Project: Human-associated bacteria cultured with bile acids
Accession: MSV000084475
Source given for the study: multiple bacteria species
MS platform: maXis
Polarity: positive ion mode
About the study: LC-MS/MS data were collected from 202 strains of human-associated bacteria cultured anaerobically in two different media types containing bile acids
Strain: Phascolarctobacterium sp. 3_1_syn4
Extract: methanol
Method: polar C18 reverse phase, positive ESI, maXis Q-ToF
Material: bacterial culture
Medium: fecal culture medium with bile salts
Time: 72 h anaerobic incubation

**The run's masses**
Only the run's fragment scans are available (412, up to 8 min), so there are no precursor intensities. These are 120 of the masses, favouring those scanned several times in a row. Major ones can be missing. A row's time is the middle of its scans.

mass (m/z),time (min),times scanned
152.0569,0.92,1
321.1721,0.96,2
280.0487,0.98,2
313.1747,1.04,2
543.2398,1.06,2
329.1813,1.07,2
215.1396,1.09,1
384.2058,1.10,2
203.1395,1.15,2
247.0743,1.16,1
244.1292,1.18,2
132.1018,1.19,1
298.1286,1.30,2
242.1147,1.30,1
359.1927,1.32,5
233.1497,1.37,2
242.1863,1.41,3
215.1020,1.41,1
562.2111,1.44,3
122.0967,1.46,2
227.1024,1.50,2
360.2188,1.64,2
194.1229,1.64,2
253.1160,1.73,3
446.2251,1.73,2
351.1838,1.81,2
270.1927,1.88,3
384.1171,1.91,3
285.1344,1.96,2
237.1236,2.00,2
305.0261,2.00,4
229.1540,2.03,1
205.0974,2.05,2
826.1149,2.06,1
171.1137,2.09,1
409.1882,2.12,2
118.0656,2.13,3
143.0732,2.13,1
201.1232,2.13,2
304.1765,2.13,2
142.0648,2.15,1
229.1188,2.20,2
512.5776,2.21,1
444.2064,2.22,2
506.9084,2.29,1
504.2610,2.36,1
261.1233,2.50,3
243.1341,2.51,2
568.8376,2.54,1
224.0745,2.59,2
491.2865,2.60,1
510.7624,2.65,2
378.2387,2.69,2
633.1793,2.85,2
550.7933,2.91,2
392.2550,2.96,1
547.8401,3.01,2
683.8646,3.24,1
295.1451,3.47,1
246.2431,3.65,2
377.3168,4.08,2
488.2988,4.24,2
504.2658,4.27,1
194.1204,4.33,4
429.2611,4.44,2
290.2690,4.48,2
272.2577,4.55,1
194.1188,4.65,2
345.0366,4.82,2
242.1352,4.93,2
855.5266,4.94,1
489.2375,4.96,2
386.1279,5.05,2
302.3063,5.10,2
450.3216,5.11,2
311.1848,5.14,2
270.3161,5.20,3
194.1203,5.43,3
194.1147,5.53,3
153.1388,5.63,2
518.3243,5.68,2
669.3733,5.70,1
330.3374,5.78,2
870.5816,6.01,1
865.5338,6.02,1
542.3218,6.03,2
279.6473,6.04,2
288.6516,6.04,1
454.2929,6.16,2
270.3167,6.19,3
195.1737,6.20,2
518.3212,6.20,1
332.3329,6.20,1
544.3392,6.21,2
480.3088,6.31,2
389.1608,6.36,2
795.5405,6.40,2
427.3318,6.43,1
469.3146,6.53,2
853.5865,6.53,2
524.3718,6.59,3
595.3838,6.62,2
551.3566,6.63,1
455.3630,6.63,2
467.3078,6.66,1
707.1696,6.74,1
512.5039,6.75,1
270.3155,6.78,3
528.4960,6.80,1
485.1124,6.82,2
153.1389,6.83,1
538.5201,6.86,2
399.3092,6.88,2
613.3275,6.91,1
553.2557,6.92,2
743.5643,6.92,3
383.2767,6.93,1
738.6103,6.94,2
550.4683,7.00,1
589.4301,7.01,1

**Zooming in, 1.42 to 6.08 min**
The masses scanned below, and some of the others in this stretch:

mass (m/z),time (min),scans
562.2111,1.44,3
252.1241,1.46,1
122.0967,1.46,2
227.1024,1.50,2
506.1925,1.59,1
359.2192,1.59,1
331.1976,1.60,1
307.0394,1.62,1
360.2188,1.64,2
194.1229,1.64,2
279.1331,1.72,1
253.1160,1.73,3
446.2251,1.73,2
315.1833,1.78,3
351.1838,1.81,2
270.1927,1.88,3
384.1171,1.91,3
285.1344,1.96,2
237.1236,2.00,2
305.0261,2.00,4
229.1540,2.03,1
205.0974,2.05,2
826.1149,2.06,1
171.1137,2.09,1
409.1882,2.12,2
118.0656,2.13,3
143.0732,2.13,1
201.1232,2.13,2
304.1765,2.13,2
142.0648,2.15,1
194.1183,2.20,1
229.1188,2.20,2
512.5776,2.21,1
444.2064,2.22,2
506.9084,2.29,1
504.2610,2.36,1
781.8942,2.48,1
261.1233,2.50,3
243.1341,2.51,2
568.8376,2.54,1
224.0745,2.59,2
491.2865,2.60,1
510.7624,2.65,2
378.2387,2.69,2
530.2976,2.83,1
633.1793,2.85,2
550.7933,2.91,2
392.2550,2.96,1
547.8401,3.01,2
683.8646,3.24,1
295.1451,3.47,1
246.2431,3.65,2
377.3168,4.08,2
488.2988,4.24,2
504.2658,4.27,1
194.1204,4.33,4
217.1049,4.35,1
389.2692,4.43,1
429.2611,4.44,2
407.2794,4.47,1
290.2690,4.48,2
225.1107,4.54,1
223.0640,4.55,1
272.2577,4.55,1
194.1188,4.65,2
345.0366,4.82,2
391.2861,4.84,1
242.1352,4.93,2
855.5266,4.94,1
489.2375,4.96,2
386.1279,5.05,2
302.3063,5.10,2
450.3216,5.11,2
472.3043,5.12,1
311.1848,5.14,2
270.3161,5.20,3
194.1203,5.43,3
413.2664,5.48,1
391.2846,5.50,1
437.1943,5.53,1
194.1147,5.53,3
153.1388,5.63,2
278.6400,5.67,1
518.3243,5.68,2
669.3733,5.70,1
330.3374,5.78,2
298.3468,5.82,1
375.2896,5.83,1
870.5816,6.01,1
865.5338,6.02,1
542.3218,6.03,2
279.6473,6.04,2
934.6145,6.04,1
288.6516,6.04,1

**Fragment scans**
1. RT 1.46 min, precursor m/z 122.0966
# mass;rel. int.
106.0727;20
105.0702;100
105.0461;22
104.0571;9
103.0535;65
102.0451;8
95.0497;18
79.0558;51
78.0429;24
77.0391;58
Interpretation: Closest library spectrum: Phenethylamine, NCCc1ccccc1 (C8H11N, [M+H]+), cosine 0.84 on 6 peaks; too weak to name it. Candidate ion formulas, none certain: C8H12N+, score 0.26. Neutral losses: NH3 to 105.0702, C2H7N to 77.0391. By mass alone: 105.0702 C8H9+, 77.0391 C6H5+.

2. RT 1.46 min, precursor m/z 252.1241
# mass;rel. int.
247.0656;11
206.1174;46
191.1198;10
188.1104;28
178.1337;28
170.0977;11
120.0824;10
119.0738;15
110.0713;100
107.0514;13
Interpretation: Ion formula C13H18NO4+; adduct and structure open. This scan alone may not settle the call.

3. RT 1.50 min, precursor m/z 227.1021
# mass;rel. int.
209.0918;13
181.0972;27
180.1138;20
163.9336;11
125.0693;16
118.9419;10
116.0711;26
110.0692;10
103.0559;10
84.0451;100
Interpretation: Likely formula C10H14N2O4 ([M+H]+, ion C10H15N2O4+). Confidence 0.76.
Annotated peaks: 209.0918 = C10H13N2O3+ (H2O lost); 181.0972 = C9H13N2O2+ (CH2O2 lost); 116.0711 = C5H10NO2+; 84.0451 = C4H6NO+

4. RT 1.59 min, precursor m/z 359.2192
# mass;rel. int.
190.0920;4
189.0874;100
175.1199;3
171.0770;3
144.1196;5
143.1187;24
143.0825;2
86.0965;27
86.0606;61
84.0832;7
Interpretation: By mass alone: 143.1187 C7H15N2O+, 86.0965 C5H12N+, 86.0606 C4H8NO+.

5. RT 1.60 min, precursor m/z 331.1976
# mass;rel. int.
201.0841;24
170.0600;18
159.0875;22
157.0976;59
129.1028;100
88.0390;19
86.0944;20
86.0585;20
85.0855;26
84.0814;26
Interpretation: Ion formula probably C14H27N4O5+. This scan alone may not settle the call. Confidence 0.75.
Structure candidates for C14H26N4O5 [M+H]+, most likely first: Leu-Gln-Ala, CC(C)CC(N)C(=O)NC(CCC(N)=O)C(=O)NC(C)C(=O)O: 11%; Ile-Gln-Ala, CCC(C)C(N)C(=O)NC(CCC(N)=O)C(=O)NC(C)C(=O)O: 5%; Ala-Gln-Ile, CCC(C)C(NC(=O)C(CCC(N)=O)NC(=O)C(C)N)C(=O)O: 3%; other: 81%
Annotated peaks: 170.0600 = C11H8NO+; 159.0875 = C5H11N4O2+; 157.0976 = C7H13N2O2+; 129.1028 = C6H13N2O+; 88.0390 = C3H6NO2+; 84.0814 = C5H10N+

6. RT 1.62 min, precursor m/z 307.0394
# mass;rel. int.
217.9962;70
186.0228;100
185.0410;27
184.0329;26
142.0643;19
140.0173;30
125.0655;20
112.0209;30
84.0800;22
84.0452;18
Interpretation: By mass alone: 84.0800 C5H10N+, 84.0452 C4H6NO+.

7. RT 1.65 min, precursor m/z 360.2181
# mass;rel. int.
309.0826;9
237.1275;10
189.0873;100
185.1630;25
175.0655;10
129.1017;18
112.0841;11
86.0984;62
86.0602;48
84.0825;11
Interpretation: Ion formula probably C21H30NO4+. This scan alone may not settle the call. Some main peaks are unassigned, so the spectrum may be mixed.

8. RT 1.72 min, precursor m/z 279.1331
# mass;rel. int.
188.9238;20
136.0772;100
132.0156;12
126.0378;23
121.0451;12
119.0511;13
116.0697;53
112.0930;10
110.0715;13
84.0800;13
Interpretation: Ion formula probably C14H19N2O4+.

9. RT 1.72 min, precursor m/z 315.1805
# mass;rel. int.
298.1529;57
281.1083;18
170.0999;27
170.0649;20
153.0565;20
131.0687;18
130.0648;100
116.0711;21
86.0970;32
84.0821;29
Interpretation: Ion formula probably C17H23N4O2+. This scan alone may not settle the call.

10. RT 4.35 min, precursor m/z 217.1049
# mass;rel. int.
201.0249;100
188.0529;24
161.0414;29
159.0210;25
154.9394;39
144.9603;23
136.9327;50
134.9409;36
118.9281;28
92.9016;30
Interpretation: Neutral losses: C4H8 to 161.0414.

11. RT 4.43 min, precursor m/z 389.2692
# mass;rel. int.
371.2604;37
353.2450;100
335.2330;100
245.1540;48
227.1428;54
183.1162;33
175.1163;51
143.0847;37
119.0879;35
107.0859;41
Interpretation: Ion formula C24H37O4+; adduct and structure open.

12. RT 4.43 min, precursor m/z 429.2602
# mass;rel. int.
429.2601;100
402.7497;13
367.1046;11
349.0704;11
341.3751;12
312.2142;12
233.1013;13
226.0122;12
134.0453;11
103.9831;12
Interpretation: Ion formula probably C24H38NaO5+. This scan alone may not settle the call. Some main peaks are unassigned, so the spectrum may be mixed.

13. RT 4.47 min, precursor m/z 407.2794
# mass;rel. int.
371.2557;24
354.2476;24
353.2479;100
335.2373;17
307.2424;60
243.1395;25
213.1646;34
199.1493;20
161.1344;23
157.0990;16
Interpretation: [M+H]+ of C24H38O5; a weak lead is 3-alpha-7-beta-12-keto, CC(CCC(=O)O)C1CCC2C3C(O)CC4CC(O)CCC4(C)C3CC(=O)C12C or something close to it. This scan alone may not settle the call. Confidence 0.52.
Structure candidates for C24H38O5 [M+H]+, most likely first: 3-alpha-7-beta-12-keto, CC(CCC(=O)O)C1CCC2C3C(O)CC4CC(O)CCC4(C)C3CC(=O)C12C: 32%; 3beta,7alpha,12alpha-Trihydroxychol-5-en-24-oic Acid, CC(CCC(=O)O)C1CCC2C3C(O)C=C4CC(O)CCC4(C)C3CC(O)C12C: 5%; 7-Ketodeoxycholic acid, CC(CCC(=O)O)C1CCC2C3C(=O)CC4CC(O)CCC4(C)C3CC(O)C12C: 4%; other: 59%
Annotated peaks: 353.2479 = C24H33O2+ (3 H2O lost); 335.2373 = C24H31O+; 307.2424 = C23H31+; 213.1646 = C16H21+; 199.1493 = C15H19+

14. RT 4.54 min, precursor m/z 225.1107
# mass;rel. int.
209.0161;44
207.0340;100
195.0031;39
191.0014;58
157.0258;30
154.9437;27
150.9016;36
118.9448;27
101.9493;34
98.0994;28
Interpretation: Unassigned.

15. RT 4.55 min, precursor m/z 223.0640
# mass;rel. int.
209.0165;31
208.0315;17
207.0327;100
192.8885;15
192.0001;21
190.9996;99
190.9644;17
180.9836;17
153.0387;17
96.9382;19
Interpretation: Ion formula probably C9H19S3+. This scan alone may not settle the call. Some main peaks are unassigned, so the spectrum may be mixed.

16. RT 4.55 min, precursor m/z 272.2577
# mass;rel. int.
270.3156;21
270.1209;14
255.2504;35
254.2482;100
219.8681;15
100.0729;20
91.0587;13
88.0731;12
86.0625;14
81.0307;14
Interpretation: Ion formula C16H34NO2+; adduct and structure open. Some main peaks are unassigned, so the spectrum may be mixed.

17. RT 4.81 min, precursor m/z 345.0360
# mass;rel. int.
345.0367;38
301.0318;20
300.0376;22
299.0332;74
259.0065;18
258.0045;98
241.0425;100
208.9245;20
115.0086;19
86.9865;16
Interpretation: Ion formula probably C16H13N2O3S2+.

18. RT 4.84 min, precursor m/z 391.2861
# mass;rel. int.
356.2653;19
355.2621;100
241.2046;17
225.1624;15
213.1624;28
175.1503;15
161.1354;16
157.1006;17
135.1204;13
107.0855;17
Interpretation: Likely formula C24H38O4 ([M+H]+, ion C24H39O4+).

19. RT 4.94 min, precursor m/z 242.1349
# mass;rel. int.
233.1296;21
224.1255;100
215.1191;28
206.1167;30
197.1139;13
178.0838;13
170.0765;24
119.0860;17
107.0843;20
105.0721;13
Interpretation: Neutral losses: H2O to 224.1255, CH3NO to 197.1139.

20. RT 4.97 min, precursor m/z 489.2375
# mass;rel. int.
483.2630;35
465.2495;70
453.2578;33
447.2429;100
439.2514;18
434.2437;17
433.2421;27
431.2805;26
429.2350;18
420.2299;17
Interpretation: Unassigned.

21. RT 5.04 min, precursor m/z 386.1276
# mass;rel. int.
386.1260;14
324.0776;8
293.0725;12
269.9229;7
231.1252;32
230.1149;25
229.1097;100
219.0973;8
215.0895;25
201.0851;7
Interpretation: Likely formula C18H19N5O3S ([M+H]+, ion C18H20N5O3S+). Confidence 0.79.
Annotated peaks: 386.1260 = C18H20N5O3S+ precursor; 293.0725 = C15H11N5S+•; 231.1252 = C12H15N4O+; 229.1097 = C12H13N4O+; 215.0895 = C14H15S+

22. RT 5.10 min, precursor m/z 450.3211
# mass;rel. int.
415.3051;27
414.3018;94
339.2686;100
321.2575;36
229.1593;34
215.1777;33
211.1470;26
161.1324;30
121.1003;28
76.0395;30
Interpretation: [M+H]+ of C26H43NO5, probably Glycoursodeoxycholic acid, CC(CCC(=O)NCC(=O)O)C1CCC2C3C(O)CC4CC(O)CCC4(C)C3CCC12C. Confidence 0.81.
Structure candidates for C26H43NO5 [M+H]+, most likely first: Glycoursodeoxycholic acid, CC(CCC(=O)NCC(=O)O)C1CCC2C3C(O)CC4CC(O)CCC4(C)C3CCC12C: 81%; glycodeoxycholic acid, CC(CCC(=O)NCC(=O)O)C1CCC2C3CCC4CC(O)CCC4(C)C3CC(O)C12C: 3%; other: 16%
Annotated peaks: 414.3018 = C26H40NO3+ (2 H2O lost); 339.2686 = C24H35O+; 321.2575 = C24H33+; 229.1593 = C16H21O+; 161.1324 = C12H17+; 76.0395 = C2H6NO2+

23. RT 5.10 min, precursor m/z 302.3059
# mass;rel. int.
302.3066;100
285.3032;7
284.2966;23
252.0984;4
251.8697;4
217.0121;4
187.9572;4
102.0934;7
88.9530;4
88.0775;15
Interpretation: Ion formula C18H40NO2+; adduct and structure open.

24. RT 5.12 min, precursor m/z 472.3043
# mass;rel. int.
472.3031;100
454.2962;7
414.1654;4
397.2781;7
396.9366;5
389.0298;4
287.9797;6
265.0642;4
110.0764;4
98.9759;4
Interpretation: Comes out with scan 22, and together they fit one molecule, C26H43NO5, as [M+H]+ there and [M+Na]+ here. Without that clue: [M+Na]+ of C26H43NO5; a weak lead is glycodeoxycholic acid, CC(CCC(=O)NCC(=O)O)C1CCC2C3CCC4CC(O)CCC4(C)C3CC(O)C12C or something close to it.

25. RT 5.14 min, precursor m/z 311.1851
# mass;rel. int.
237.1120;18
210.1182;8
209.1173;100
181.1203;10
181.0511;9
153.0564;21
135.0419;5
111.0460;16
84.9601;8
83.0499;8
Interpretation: Ion formula probably C17H27O5+. This scan alone may not settle the call. Confidence 0.78.
Annotated peaks: 237.1120 = C13H17O4+ (C4H10O lost); 209.1173 = C12H17O3+; 83.0499 = C5H7O+

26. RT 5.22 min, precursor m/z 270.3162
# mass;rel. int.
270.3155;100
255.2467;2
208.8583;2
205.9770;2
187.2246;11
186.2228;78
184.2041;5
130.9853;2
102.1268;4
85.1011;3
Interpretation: Ion formula C18H40N+; adduct and structure open. This scan alone may not settle the call. Confidence 0.91.
Annotated peaks: 270.3155 = C18H40N+ precursor; 186.2228 = C12H28N+ (C6H12 lost); 85.1011 = C6H13+

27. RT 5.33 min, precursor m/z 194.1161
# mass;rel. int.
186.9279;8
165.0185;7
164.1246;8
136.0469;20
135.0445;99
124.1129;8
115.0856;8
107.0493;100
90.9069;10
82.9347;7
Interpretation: By mass alone: 124.1129 C8H14N+.

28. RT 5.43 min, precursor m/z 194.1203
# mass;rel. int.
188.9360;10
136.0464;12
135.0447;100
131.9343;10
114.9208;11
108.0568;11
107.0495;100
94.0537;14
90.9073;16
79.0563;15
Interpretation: No annotation.

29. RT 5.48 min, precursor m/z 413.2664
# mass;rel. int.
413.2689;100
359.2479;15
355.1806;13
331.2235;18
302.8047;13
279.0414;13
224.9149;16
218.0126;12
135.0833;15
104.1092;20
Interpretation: Ion formula probably C24H38NaO4+. This scan alone may not settle the call. Some main peaks are unassigned, so the spectrum may be mixed.

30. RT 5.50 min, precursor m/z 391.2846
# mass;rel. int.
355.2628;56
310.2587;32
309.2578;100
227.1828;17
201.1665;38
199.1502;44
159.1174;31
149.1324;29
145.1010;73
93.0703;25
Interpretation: [M+H]+ of C24H38O4; a weak lead is 12-Ketolithocholic acid, CC(CCC(=O)O)C1CCC2C3CCC4CC(O)CCC4(C)C3CC(=O)C12C or something close to it. Confidence 0.56.
Structure candidates for C24H38O4 [M+H]+, most likely first: 12-Ketolithocholic acid, CC(CCC(=O)O)C1CCC2C3CCC4CC(O)CCC4(C)C3CC(=O)C12C: 26%; 3beta-Hydroxy-11-oxo-5beta-cholan-24-oic Acid, CC(CCC(=O)O)C1CCC2C3CCC4CC(O)CCC4(C)C3C(=O)CC12C: 5%; 3a,7k-chenodeoxy-cholic-acid, CC(CCC(=O)O)C1CCC2C3C(=O)CC4CC(O)CCC4(C)C3CCC12C: 4%; CC(CCC(=O)O)C1CCC2C3CC(=O)C4CC(O)CCC4(C)C3CCC12C: 4%; other: 61%
Annotated peaks: 355.2628 = C24H35O2+ (2 H2O lost); 309.2578 = C23H33+; 159.1174 = C12H15+; 149.1324 = C11H17+; 145.1010 = C11H13+; 93.0703 = C7H9+

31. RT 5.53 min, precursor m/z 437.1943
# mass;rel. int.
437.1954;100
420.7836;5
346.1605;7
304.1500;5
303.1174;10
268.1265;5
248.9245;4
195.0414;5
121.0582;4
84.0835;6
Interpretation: Ion formula probably C24H30NaO6+. This scan alone may not settle the call.

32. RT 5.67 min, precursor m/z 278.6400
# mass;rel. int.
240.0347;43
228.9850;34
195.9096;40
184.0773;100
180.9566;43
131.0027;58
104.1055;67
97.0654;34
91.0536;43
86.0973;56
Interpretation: Unassigned.

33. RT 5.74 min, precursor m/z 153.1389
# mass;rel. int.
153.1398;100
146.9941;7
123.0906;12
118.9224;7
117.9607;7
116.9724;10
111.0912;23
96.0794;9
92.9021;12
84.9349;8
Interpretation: Ion formula probably C9H17N2+.

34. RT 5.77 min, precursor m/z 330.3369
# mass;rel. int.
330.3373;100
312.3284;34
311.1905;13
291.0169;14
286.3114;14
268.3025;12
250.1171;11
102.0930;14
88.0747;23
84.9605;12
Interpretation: Ion formula probably C20H44NO2+.

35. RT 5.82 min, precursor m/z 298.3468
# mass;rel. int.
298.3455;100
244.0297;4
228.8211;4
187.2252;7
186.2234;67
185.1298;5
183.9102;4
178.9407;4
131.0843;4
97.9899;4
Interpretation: Ion formula probably C20H44N+.

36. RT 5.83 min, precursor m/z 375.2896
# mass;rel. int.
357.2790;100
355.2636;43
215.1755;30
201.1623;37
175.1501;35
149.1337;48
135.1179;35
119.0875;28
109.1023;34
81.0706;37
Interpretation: Ion formula C24H39O3+; adduct and structure open.

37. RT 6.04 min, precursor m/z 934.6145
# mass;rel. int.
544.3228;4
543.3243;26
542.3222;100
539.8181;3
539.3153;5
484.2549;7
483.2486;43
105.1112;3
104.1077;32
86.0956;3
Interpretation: Ion formula probably C50H90NNaO11P+. Another ion of the same compound would help confirm this. Confidence 0.72.
Annotated peaks: 539.3153 = C29H48O7P+; 104.1077 = C5H14NO+

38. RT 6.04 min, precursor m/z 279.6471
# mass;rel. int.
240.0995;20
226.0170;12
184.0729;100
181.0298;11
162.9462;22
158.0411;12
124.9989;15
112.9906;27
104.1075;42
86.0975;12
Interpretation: Unassigned.

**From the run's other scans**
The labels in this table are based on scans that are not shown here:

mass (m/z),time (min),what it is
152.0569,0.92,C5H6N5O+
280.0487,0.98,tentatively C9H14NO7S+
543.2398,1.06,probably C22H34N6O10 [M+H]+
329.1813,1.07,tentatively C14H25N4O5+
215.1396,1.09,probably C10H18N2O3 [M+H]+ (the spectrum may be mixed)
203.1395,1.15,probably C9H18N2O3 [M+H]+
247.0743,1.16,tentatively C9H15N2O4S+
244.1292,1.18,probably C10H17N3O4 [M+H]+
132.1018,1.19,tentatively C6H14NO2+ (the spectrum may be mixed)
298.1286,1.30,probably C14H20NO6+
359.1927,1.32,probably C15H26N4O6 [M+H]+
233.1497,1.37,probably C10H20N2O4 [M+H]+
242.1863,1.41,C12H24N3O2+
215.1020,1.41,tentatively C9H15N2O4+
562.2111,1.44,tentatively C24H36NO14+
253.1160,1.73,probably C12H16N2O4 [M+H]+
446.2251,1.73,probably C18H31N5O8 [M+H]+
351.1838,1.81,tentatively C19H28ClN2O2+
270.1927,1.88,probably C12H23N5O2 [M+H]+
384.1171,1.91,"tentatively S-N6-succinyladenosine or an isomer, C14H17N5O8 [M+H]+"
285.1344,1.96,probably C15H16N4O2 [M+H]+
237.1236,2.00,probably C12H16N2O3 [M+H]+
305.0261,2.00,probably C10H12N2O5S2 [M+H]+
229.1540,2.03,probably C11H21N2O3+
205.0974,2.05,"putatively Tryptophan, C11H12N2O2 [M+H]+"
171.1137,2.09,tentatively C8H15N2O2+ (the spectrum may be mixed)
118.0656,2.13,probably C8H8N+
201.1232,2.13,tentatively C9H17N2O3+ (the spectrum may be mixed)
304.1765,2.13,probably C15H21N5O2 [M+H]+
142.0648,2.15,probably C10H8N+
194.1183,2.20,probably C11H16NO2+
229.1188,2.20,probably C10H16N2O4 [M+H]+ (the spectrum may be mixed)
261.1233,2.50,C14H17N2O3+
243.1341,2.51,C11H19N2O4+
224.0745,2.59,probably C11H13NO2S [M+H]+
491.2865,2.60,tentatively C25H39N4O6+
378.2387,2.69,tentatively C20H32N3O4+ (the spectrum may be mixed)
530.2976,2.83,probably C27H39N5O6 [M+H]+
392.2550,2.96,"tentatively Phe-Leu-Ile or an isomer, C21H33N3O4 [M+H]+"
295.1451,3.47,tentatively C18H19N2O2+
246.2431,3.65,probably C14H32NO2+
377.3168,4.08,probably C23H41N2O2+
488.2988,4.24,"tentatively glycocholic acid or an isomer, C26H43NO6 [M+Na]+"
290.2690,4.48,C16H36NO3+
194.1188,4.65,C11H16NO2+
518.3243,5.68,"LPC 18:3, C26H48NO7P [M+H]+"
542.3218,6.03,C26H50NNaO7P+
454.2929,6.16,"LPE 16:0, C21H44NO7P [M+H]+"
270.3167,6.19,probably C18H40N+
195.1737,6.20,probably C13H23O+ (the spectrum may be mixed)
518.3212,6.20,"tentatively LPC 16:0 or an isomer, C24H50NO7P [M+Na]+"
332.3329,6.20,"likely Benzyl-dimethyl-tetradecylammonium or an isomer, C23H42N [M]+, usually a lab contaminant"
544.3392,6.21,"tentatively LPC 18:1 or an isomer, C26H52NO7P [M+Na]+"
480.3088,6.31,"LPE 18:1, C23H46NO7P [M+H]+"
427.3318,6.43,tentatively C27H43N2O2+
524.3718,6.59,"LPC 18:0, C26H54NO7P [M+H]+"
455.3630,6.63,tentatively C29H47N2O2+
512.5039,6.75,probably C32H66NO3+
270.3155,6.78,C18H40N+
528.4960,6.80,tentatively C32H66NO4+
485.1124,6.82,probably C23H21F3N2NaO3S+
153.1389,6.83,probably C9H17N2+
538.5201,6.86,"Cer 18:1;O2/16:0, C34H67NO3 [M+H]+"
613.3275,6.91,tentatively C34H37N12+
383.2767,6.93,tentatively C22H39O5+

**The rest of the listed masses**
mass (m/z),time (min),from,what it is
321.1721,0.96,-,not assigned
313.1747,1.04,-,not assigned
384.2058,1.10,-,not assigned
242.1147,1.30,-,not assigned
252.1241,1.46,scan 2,probably C13H18NO4+
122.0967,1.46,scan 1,not assigned
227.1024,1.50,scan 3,probably C10H14N2O4 [M+H]+
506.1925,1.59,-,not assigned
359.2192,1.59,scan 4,not assigned
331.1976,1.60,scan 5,tentatively C14H27N4O5+
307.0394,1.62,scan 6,not assigned
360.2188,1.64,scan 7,tentatively C21H30NO4+ (the spectrum may be mixed)
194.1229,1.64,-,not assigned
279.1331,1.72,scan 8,tentatively C14H19N2O4+
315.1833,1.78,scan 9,tentatively C17H23N4O2+
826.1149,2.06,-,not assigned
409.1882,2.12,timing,probably [2M+H]+ of the molecule that gives 205.0974 (putatively Tryptophan)
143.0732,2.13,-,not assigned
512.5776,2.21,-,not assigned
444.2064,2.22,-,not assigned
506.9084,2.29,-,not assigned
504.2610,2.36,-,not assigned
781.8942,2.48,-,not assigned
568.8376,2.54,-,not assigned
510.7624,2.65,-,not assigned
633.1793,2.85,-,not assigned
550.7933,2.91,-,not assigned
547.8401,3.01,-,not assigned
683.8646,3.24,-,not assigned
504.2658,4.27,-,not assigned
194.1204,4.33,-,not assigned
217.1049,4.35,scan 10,not assigned
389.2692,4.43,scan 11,probably C24H37O4+
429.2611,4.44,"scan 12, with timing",probably [M+Na]+ of the molecule that gives 407.2794 (tentatively 3-alpha-7-beta-12-keto or an isomer)
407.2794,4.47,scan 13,"tentatively 3-alpha-7-beta-12-keto or an isomer, C24H38O5 [M+H]+"
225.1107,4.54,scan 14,not assigned
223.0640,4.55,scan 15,tentatively C9H19S3+ (the spectrum may be mixed)
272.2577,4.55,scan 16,probably C16H34NO2+ (the spectrum may be mixed)
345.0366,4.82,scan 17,tentatively C16H13N2O3S2+
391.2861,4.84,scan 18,probably C24H38O4 [M+H]+
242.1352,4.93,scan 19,not assigned
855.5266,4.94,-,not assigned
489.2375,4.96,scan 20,not assigned
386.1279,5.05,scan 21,probably C18H19N5O3S [M+H]+
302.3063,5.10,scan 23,probably C18H40NO2+
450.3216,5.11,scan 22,"likely Glycoursodeoxycholic acid, C26H43NO5 [M+H]+"
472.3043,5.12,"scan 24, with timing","tentatively glycodeoxycholic acid or an isomer, C26H43NO5 [M+Na]+, though it may just be [M+Na]+ of the molecule that gives 450.3216 (likely Glycoursodeoxycholic acid)"
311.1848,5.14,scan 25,tentatively C17H27O5+
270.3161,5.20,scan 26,probably C18H40N+
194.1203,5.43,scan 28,not assigned
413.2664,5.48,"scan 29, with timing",probably [M+Na]+ of the molecule that gives 391.2846 (tentatively 12-Ketolithocholic acid or an isomer)
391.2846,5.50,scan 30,"tentatively 12-Ketolithocholic acid or an isomer, C24H38O4 [M+H]+"
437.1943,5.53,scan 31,tentatively C24H30NaO6+
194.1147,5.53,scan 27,not assigned
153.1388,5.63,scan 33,tentatively C9H17N2+
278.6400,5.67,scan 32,not assigned
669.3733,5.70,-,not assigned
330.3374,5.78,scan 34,tentatively C20H44NO2+
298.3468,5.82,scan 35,tentatively C20H44N+
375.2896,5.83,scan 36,probably C24H39O3+
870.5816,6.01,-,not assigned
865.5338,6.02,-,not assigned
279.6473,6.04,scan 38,not assigned
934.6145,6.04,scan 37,tentatively C50H90NNaO11P+
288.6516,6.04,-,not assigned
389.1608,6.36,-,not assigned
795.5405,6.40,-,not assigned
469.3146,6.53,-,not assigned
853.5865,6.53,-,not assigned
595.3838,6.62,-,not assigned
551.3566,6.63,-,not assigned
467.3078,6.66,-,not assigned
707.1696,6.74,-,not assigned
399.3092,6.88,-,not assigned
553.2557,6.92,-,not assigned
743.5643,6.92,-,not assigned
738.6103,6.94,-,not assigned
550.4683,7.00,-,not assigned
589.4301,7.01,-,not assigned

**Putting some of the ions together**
- At 2.05 min, 2 masses probably come from one molecule, putatively Tryptophan (C11H12N2O2): 205.0974 [M+H]+ and 409.1882 [2M+H]+.
- At 4.47 min, 2 masses probably come from one molecule, tentatively 3-alpha-7-beta-12-keto or an isomer (C24H38O5): 407.2794 [M+H]+ and 429.2611 [M+Na]+.
- At 5.50 min, 2 masses probably come from one molecule, tentatively 12-Ketolithocholic acid or an isomer (C24H38O4): 391.2846 [M+H]+ and 413.2664 [M+Na]+.